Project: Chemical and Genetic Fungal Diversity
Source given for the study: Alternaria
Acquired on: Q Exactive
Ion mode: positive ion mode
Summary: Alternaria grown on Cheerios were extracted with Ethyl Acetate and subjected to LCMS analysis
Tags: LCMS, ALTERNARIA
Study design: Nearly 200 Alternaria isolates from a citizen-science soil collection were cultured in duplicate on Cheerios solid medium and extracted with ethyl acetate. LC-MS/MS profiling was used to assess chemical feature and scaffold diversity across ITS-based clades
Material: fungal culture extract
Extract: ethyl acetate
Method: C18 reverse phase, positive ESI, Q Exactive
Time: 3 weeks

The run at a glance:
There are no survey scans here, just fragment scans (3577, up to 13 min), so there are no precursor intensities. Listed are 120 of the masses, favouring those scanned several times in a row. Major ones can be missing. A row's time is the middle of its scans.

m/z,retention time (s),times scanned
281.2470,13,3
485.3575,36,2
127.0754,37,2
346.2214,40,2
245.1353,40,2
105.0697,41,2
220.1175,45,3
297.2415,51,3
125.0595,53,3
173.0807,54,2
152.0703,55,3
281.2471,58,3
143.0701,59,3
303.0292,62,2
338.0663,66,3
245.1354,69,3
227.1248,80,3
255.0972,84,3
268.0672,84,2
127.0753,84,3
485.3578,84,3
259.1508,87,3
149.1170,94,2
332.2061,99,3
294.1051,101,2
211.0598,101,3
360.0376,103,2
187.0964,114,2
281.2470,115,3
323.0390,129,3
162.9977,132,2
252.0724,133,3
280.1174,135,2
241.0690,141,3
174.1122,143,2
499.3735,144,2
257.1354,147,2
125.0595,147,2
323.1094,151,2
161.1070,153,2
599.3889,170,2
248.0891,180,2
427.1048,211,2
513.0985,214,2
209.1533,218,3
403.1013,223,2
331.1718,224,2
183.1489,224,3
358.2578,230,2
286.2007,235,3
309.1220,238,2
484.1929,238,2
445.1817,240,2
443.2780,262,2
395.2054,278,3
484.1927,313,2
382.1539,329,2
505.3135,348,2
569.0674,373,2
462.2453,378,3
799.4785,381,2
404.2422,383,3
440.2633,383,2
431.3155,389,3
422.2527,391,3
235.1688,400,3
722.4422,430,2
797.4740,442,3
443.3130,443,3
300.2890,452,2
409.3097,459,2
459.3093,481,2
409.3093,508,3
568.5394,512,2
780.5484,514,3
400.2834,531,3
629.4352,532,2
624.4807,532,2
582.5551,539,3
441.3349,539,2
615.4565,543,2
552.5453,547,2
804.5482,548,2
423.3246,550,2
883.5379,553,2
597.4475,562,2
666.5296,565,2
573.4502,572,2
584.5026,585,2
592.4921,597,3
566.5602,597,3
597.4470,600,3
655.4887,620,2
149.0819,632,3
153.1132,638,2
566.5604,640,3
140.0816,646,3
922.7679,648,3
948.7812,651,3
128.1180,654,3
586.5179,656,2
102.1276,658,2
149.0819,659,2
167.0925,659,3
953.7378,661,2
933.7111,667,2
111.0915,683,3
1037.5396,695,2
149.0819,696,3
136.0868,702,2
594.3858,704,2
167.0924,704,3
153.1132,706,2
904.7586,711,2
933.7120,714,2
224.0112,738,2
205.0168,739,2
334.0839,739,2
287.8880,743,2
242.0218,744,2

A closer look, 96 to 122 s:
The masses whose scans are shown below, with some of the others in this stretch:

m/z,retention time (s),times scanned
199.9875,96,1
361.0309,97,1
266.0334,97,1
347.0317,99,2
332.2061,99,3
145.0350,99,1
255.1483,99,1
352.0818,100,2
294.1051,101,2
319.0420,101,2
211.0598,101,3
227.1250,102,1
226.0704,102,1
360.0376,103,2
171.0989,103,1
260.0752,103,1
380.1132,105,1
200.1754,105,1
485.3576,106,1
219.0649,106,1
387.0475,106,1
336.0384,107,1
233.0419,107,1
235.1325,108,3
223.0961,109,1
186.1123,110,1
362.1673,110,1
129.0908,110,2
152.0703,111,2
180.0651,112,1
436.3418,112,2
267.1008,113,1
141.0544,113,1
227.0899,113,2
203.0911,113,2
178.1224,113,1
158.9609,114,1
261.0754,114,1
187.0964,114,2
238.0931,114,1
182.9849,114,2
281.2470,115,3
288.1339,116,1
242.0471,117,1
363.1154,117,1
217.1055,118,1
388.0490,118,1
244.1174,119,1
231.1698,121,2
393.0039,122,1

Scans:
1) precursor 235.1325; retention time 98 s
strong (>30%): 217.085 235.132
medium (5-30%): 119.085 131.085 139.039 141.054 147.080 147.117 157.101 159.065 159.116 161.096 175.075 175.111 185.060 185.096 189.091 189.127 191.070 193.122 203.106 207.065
Composition C14H19O3+; not identified further. (p = 0.99). Class: Pyrans.
Peaks:
235.132 = C14H19O3+ (precursor)
203.106 = C13H15O2+
193.122 = C12H17O2+
191.070 = C11H11O3+
189.127 = C13H17O+
189.091 = C12H13O2+
185.096 = C13H13O+
175.111 = C12H15O+
175.075 = C11H11O2+
161.096 = C11H13O+
159.116 = C12H15+
157.101 = C12H13+
147.117 = C11H15+
147.080 = C10H11O+
141.054 = C7H9O3+
139.039 = C7H7O3+
131.085 = C10H11+
119.085 = C9H11+
Possible structures for C14H18O3 [M+H]+ (probability):
Phomenin B, CC=C(C)C=C(C)c1cc(OC)c(C)c(=O)o1 0.11
CC=C(C)C=C(C)c1oc(=O)cc(OC)c1C 0.07
none of these 0.82

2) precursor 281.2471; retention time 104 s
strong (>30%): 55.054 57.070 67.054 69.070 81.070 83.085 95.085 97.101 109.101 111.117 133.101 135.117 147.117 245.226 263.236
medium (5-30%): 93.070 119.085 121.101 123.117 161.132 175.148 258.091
Composition C18H33O2+; not identified further. (p = 1.00).
Peaks:
263.236 = C18H31O+
245.226 = C18H29+
147.117 = C11H15+
135.117 = C10H15+
133.101 = C10H13+
123.117 = C9H15+
121.101 = C9H13+
119.085 = C9H11+
111.117 = C8H15+
109.101 = C8H13+
97.101 = C7H13+
95.085 = C7H11+
93.070 = C7H9+
83.085 = C6H11+
81.070 = C6H9+
69.070 = C5H9+
67.054 = C5H7+
57.070 = C4H9+
55.054 = C4H7+

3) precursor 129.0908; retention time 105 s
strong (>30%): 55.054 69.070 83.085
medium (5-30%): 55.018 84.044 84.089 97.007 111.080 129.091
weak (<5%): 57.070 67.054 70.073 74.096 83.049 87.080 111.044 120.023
Ion C7H13O2+, likely [M+H]+ of C7H12O2; structure open. (p = 0.92). Class: Lactones.
Peaks:
129.091 = C7H13O2+ (precursor)
111.080 = C7H11O+
83.085 = C6H11+
83.049 = C5H7O+
69.070 = C5H9+
55.054 = C4H7+
55.018 = C3H3O+
Possible structures for C7H12O2 [M+H]+ (probability):
CCC1CCCC(=O)O1 0.04
4-butan-2-yloxetan-2-one, CCC(C)C1CC(=O)O1 0.04
CC1CCC(=O)OC1C 0.04
none of these 0.88

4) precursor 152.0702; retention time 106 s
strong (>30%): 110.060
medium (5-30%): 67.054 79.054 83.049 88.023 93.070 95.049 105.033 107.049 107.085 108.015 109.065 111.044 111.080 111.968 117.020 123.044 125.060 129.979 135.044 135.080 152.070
Ion C8H10NO2+, likely [M+H]+ of C8H9NO2; structure open. (p = 0.85).
Peaks:
152.070 = C8H10NO2+ (precursor)
135.044 = C8H7O2+
125.060 = C7H9O2+
123.044 = C7H7O2+
111.044 = C6H7O2+
110.060 = C6H8NO+
109.065 = C7H9O+
107.049 = C7H7O+
105.033 = C7H5O+
95.049 = C6H7O+
93.070 = C7H9+
83.049 = C5H7O+
79.054 = C6H7+
67.054 = C5H7+
Possible structures for C8H9NO2 [M+H]+ (probability):
Acetaminophen, CC(=O)Nc1ccc(O)cc1 0.46
3-Acetamidophenol, CC(=O)Nc1cccc(O)c1 0.11
2-Acetamidophenol, CC(=O)Nc1ccccc1O 0.04
none of these 0.39

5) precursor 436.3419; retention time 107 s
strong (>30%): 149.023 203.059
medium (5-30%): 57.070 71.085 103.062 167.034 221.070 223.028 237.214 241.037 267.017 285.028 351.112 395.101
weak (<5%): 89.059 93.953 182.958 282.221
Composition C26H46NO4+; not identified further. A better scan would help confirm this.

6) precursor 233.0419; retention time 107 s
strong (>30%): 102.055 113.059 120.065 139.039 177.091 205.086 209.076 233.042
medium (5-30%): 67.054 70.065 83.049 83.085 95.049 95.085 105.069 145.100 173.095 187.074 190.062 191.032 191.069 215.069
Mass differences fit C2H2O to 191.032. Small ions: 139.039 C7H7O3+, 113.059 C6H9O2+, 105.069 C8H9+, 102.055 C4H8NO2+, 95.049 C6H7O+, 83.049 C5H7O+, 70.065 C4H8N+, 67.054 C5H7+. Commonly read as 70.065 (proline immonium), though other structures fit.

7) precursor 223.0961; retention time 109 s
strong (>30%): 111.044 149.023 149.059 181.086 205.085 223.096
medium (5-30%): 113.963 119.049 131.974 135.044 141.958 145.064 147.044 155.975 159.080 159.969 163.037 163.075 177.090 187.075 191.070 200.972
Ion C12H15O4+, likely [M+H]+ of C12H14O4; structure open. (p = 0.87).
Peaks:
223.096 = C12H15O4+ (precursor)
205.085 = C12H13O3+
191.070 = C11H11O3+
187.075 = C12H11O2+
181.086 = C10H13O3+
177.090 = C11H13O2+
163.075 = C10H11O2+
159.080 = C11H11O+
149.059 = C9H9O2+
149.023 = C8H5O3+
147.044 = C9H7O2+
145.064 = C10H9O+
135.044 = C8H7O2+
119.049 = C8H7O+
111.044 = C6H7O2+

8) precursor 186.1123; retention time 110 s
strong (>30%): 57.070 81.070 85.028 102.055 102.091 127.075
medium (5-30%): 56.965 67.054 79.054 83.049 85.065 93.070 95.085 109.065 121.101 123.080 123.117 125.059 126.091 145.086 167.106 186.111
Ion C9H16NO3+, likely [M+H]+ of C9H15NO3; structure open. (p = 0.81).
Peaks:
186.111 = C9H16NO3+ (precursor)
145.086 = C7H13O3+
127.075 = C7H11O2+
126.091 = C7H12NO+
125.059 = C7H9O2+
123.080 = C8H11O+
109.065 = C7H9O+
102.091 = C5H12NO+
102.055 = C4H8NO2+
95.085 = C7H11+
93.070 = C7H9+
85.065 = C5H9O+
85.028 = C4H5O2+
83.049 = C5H7O+
81.070 = C6H9+
79.054 = C6H7+
67.054 = C5H7+
57.070 = C4H9+
Possible structures for C9H15NO3 [M+H]+ (probability):
CC(=O)CC(=O)NC(=O)CC(C)C (in silico) 0.07
2-methyl-N-(3-oxobutanoyl)butanamide, CCC(C)C(=O)NC(=O)CC(C)=O 0.06
N-(3-oxobutanoyl)pentanamide, CCCCC(=O)NC(=O)CC(C)=O 0.04
none of these 0.83

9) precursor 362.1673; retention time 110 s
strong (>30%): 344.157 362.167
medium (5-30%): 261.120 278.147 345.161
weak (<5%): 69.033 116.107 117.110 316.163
Ion C16H25N3NaO5+, likely [M+Na]+ of C16H25N3O5; structure open. (p = 0.88). Class: Carboxylic acids and derivatives.
Peaks:
362.167 = C16H25N3NaO5+ (precursor)
344.157 = C16H23N3NaO4+
316.163 = C15H23N3NaO3+
278.147 = C12H21N3NaO3+
261.120 = C12H18N2NaO3+
116.107 = C6H14NO+

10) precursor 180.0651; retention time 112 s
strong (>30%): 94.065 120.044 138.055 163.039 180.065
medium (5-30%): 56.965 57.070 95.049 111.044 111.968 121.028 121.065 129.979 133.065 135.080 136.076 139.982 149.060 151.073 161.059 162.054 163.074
[M+H]+ of C9H9NO3; a weak lead is 4-Acetamidobenzoic acid, CC(=O)Nc1ccc(C(=O)O)cc1 or something close to it. (p = 0.61).
Peaks:
180.065 = C9H10NO3+ (precursor)
163.039 = C9H7O3+
162.054 = C9H8NO2+
138.055 = C7H8NO2+
136.076 = C8H10NO+
121.065 = C8H9O+
121.028 = C7H5O2+
120.044 = C7H6NO+
111.044 = C6H7O2+
95.049 = C6H7O+
94.065 = C6H8N+
Possible structures for C9H9NO3 [M+H]+ (probability):
4-Acetamidobenzoic acid, CC(=O)Nc1ccc(C(=O)O)cc1 0.48
none of these 0.52

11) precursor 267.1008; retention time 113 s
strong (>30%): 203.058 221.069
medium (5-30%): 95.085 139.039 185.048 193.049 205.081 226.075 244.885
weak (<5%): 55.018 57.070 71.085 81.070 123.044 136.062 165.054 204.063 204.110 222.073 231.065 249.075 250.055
Tentative composition C17H15O3+. The call may need more than this one scan. Some main peaks are unassigned, so the spectrum may be mixed.

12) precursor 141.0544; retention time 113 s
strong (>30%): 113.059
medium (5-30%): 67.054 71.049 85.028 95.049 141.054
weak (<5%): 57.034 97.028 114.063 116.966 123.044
Composition C7H9O3+; not identified further. (p = 1.00).
Peaks:
141.054 = C7H9O3+ (precursor)
113.059 = C6H9O2+
95.049 = C6H7O+
85.028 = C4H5O2+
71.049 = C4H7O+
67.054 = C5H7+
57.034 = C3H5O+

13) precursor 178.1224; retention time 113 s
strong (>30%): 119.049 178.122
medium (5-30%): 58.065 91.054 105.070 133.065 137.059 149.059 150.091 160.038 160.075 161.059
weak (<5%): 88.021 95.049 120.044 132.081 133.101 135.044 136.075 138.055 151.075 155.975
Composition C11H16NO+; not identified further. (p = 0.96).
Peaks:
178.122 = C11H16NO+ (precursor)
150.091 = C9H12NO+
136.075 = C8H10NO+
133.101 = C10H13+
133.065 = C9H9O+
132.081 = C9H10N+
120.044 = C7H6NO+
119.049 = C8H7O+
105.070 = C8H9+
95.049 = C6H7O+
91.054 = C7H7+
58.065 = C3H8N+
Possible structures for C11H16NO [M]+ (probability):
(2-formylphenyl)methyl-trimethylazanium, C[N+](C)(C)Cc1ccccc1C=O 0.25
trimethyl(phenacyl)azanium, C[N+](C)(C)CC(=O)c1ccccc1 0.04
(3-formylphenyl)methyl-trimethylazanium, C[N+](C)(C)Cc1cccc(C=O)c1 0.03
none of these 0.68

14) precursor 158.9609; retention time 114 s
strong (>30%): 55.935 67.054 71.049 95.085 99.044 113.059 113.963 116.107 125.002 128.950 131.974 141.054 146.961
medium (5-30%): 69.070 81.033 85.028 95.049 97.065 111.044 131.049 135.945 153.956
Reads as iron adduct ion (FeC3H5NO3+). (p = 0.96)

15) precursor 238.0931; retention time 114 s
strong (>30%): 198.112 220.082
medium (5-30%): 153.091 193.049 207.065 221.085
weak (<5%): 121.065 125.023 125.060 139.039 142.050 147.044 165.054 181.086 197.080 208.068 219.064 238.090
Ion C9H12N5O3+, likely [M+H]+ of C9H11N5O3; structure open. (p = 0.90).
Peaks:
238.090 = C9H12N5O3+ (precursor)
220.082 = C9H10N5O2+
Possible structures for C9H11N5O3 [M+H]+ (probability):
Biopterin, CC(O)C(O)c1cnc2[nH]c(=N)nc(O)c2n1 0.35
Primapterin, CC(O)C(O)c1cnc2c(=O)[nH]c(N)nc2n1 0.08
none of these 0.57

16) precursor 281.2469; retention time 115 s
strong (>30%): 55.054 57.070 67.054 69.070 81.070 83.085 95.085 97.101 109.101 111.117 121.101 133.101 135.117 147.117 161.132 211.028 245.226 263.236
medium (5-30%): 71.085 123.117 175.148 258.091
Composition C18H33O2+; not identified further. (p = 1.00). Class: Fatty Acyls.
Peaks:
263.236 = C18H31O+
245.226 = C18H29+
147.117 = C11H15+
135.117 = C10H15+
133.101 = C10H13+
123.117 = C9H15+
121.101 = C9H13+
111.117 = C8H15+
109.101 = C8H13+
97.101 = C7H13+
95.085 = C7H11+
83.085 = C6H11+
81.070 = C6H9+
71.085 = C5H11+
69.070 = C5H9+
67.054 = C5H7+
57.070 = C4H9+
55.054 = C4H7+

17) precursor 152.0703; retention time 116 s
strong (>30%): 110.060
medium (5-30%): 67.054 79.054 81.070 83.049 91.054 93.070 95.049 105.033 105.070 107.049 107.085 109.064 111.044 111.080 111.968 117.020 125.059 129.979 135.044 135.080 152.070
Composition C8H10NO2+; not identified further. (p = 1.00).
Peaks:
152.070 = C8H10NO2+ (precursor)
135.044 = C8H7O2+
125.059 = C7H9O2+
111.044 = C6H7O2+
110.060 = C6H8NO+
109.064 = C7H9O+
107.049 = C7H7O+
105.033 = C7H5O+
95.049 = C6H7O+
93.070 = C7H9+
91.054 = C7H7+
83.049 = C5H7O+
81.070 = C6H9+
79.054 = C6H7+
67.054 = C5H7+

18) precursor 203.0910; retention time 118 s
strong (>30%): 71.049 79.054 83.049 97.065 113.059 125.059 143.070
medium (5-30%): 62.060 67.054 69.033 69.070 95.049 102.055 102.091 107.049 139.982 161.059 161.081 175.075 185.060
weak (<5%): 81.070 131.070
Ion C9H15O5+, likely [M+H]+ of C9H14O5; structure open. (p = 0.82).
Peaks:
161.081 = C7H13O4+
143.070 = C7H11O3+
131.070 = C6H11O3+
125.059 = C7H9O2+
113.059 = C6H9O2+
107.049 = C7H7O+
97.065 = C6H9O+
95.049 = C6H7O+
83.049 = C5H7O+
81.070 = C6H9+
79.054 = C6H7+
71.049 = C4H7O+
69.070 = C5H9+
69.033 = C4H5O+
67.054 = C5H7+

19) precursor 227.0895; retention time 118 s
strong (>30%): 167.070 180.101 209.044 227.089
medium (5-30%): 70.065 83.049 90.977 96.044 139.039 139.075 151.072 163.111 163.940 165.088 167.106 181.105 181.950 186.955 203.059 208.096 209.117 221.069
Small ions: 139.075 C8H11O2+, 139.039 C7H7O3+, 96.044 C5H6NO+, 83.049 C5H7O+, 70.065 C4H8N+. Commonly read as 70.065 (proline immonium), though other structures fit.

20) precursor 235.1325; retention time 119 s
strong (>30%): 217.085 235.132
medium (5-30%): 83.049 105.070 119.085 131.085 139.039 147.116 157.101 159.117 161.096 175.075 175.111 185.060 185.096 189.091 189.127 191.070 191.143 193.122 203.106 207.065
Composition C14H19O3+; not identified further. (p = 0.99). Class: Pyrans.
Peaks:
235.132 = C14H19O3+ (precursor)
203.106 = C13H15O2+
193.122 = C12H17O2+
191.143 = C13H19O+
191.070 = C11H11O3+
189.127 = C13H17O+
189.091 = C12H13O2+
185.096 = C13H13O+
175.111 = C12H15O+
175.075 = C11H11O2+
161.096 = C11H13O+
159.117 = C12H15+
157.101 = C12H13+
147.116 = C11H15+
139.039 = C7H7O3+
131.085 = C10H11+
119.085 = C9H11+
105.070 = C8H9+
83.049 = C5H7O+
Possible structures for C14H18O3 [M+H]+ (probability):
Phomenin B, CC=C(C)C=C(C)c1cc(OC)c(C)c(=O)o1 0.11
CC=C(C)C=C(C)c1oc(=O)cc(OC)c1C 0.07
none of these 0.82

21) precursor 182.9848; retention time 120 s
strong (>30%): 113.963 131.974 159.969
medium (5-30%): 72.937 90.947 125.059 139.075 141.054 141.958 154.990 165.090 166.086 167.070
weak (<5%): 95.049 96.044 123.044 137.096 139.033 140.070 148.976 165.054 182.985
Reads as iron adduct ion (FeC5H7N2O2+). A better scan would help confirm this. (p = 0.92)

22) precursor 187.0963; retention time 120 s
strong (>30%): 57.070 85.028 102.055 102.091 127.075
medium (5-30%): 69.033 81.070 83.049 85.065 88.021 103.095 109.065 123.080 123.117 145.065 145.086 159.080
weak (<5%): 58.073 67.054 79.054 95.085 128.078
Ion C9H15O4+, likely [M+H]+ of C9H14O4; structure open. (p = 0.85).
Peaks:
145.086 = C7H13O3+
127.075 = C7H11O2+
123.080 = C8H11O+
109.065 = C7H9O+
95.085 = C7H11+
85.065 = C5H9O+
85.028 = C4H5O2+
83.049 = C5H7O+
81.070 = C6H9+
79.054 = C6H7+
69.033 = C4H5O+
67.054 = C5H7+
57.070 = C4H9+

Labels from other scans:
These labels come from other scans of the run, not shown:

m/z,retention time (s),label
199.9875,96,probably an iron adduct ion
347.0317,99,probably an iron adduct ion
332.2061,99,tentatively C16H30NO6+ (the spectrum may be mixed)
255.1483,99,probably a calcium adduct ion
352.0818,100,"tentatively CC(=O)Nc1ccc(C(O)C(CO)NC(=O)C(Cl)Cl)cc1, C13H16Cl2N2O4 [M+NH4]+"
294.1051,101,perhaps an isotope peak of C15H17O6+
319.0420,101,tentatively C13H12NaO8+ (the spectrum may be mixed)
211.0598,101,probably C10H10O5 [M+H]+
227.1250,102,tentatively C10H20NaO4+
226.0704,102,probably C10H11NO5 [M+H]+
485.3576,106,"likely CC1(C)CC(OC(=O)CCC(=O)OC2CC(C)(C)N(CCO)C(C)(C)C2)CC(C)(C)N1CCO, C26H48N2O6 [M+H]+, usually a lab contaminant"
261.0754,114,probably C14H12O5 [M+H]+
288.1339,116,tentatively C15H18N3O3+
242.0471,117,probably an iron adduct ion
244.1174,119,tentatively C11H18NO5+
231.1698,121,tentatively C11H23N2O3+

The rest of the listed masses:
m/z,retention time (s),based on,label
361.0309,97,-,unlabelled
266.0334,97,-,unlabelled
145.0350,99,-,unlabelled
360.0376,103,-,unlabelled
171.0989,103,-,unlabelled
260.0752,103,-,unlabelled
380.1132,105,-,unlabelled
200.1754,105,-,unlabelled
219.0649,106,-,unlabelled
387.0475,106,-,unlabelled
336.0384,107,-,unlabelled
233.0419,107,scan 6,unlabelled
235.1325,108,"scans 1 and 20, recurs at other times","C14H19O3+ (perhaps background, or a peak's tail)"
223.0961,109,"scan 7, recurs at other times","probably C12H14O4 [M+H]+ (perhaps background, or a peak's tail)"
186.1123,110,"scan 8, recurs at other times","probably C9H15NO3 [M+H]+ (perhaps background, or a peak's tail)"
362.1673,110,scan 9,probably C16H25N3O5 [M+Na]+
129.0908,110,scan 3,probably C7H12O2 [M+H]+
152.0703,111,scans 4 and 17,probably C8H9NO2 [M+H]+
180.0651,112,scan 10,"tentatively 4-Acetamidobenzoic acid or an isomer, C9H9NO3 [M+H]+"
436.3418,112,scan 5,probably C26H46NO4+
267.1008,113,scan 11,tentatively C17H15O3+ (the spectrum may be mixed)
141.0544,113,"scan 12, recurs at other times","C7H9O3+ (perhaps background, or a peak's tail)"
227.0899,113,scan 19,unlabelled
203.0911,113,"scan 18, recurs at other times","probably C9H14O5 [M+H]+ (perhaps background, or a peak's tail)"
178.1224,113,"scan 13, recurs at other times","C11H16NO+ (perhaps background, or a peak's tail)"
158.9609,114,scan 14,probably an iron adduct ion
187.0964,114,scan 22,probably C9H14O4 [M+H]+
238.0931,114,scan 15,probably C9H11N5O3 [M+H]+
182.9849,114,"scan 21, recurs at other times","probably an iron adduct ion (perhaps background, or a peak's tail)"
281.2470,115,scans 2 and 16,C18H33O2+
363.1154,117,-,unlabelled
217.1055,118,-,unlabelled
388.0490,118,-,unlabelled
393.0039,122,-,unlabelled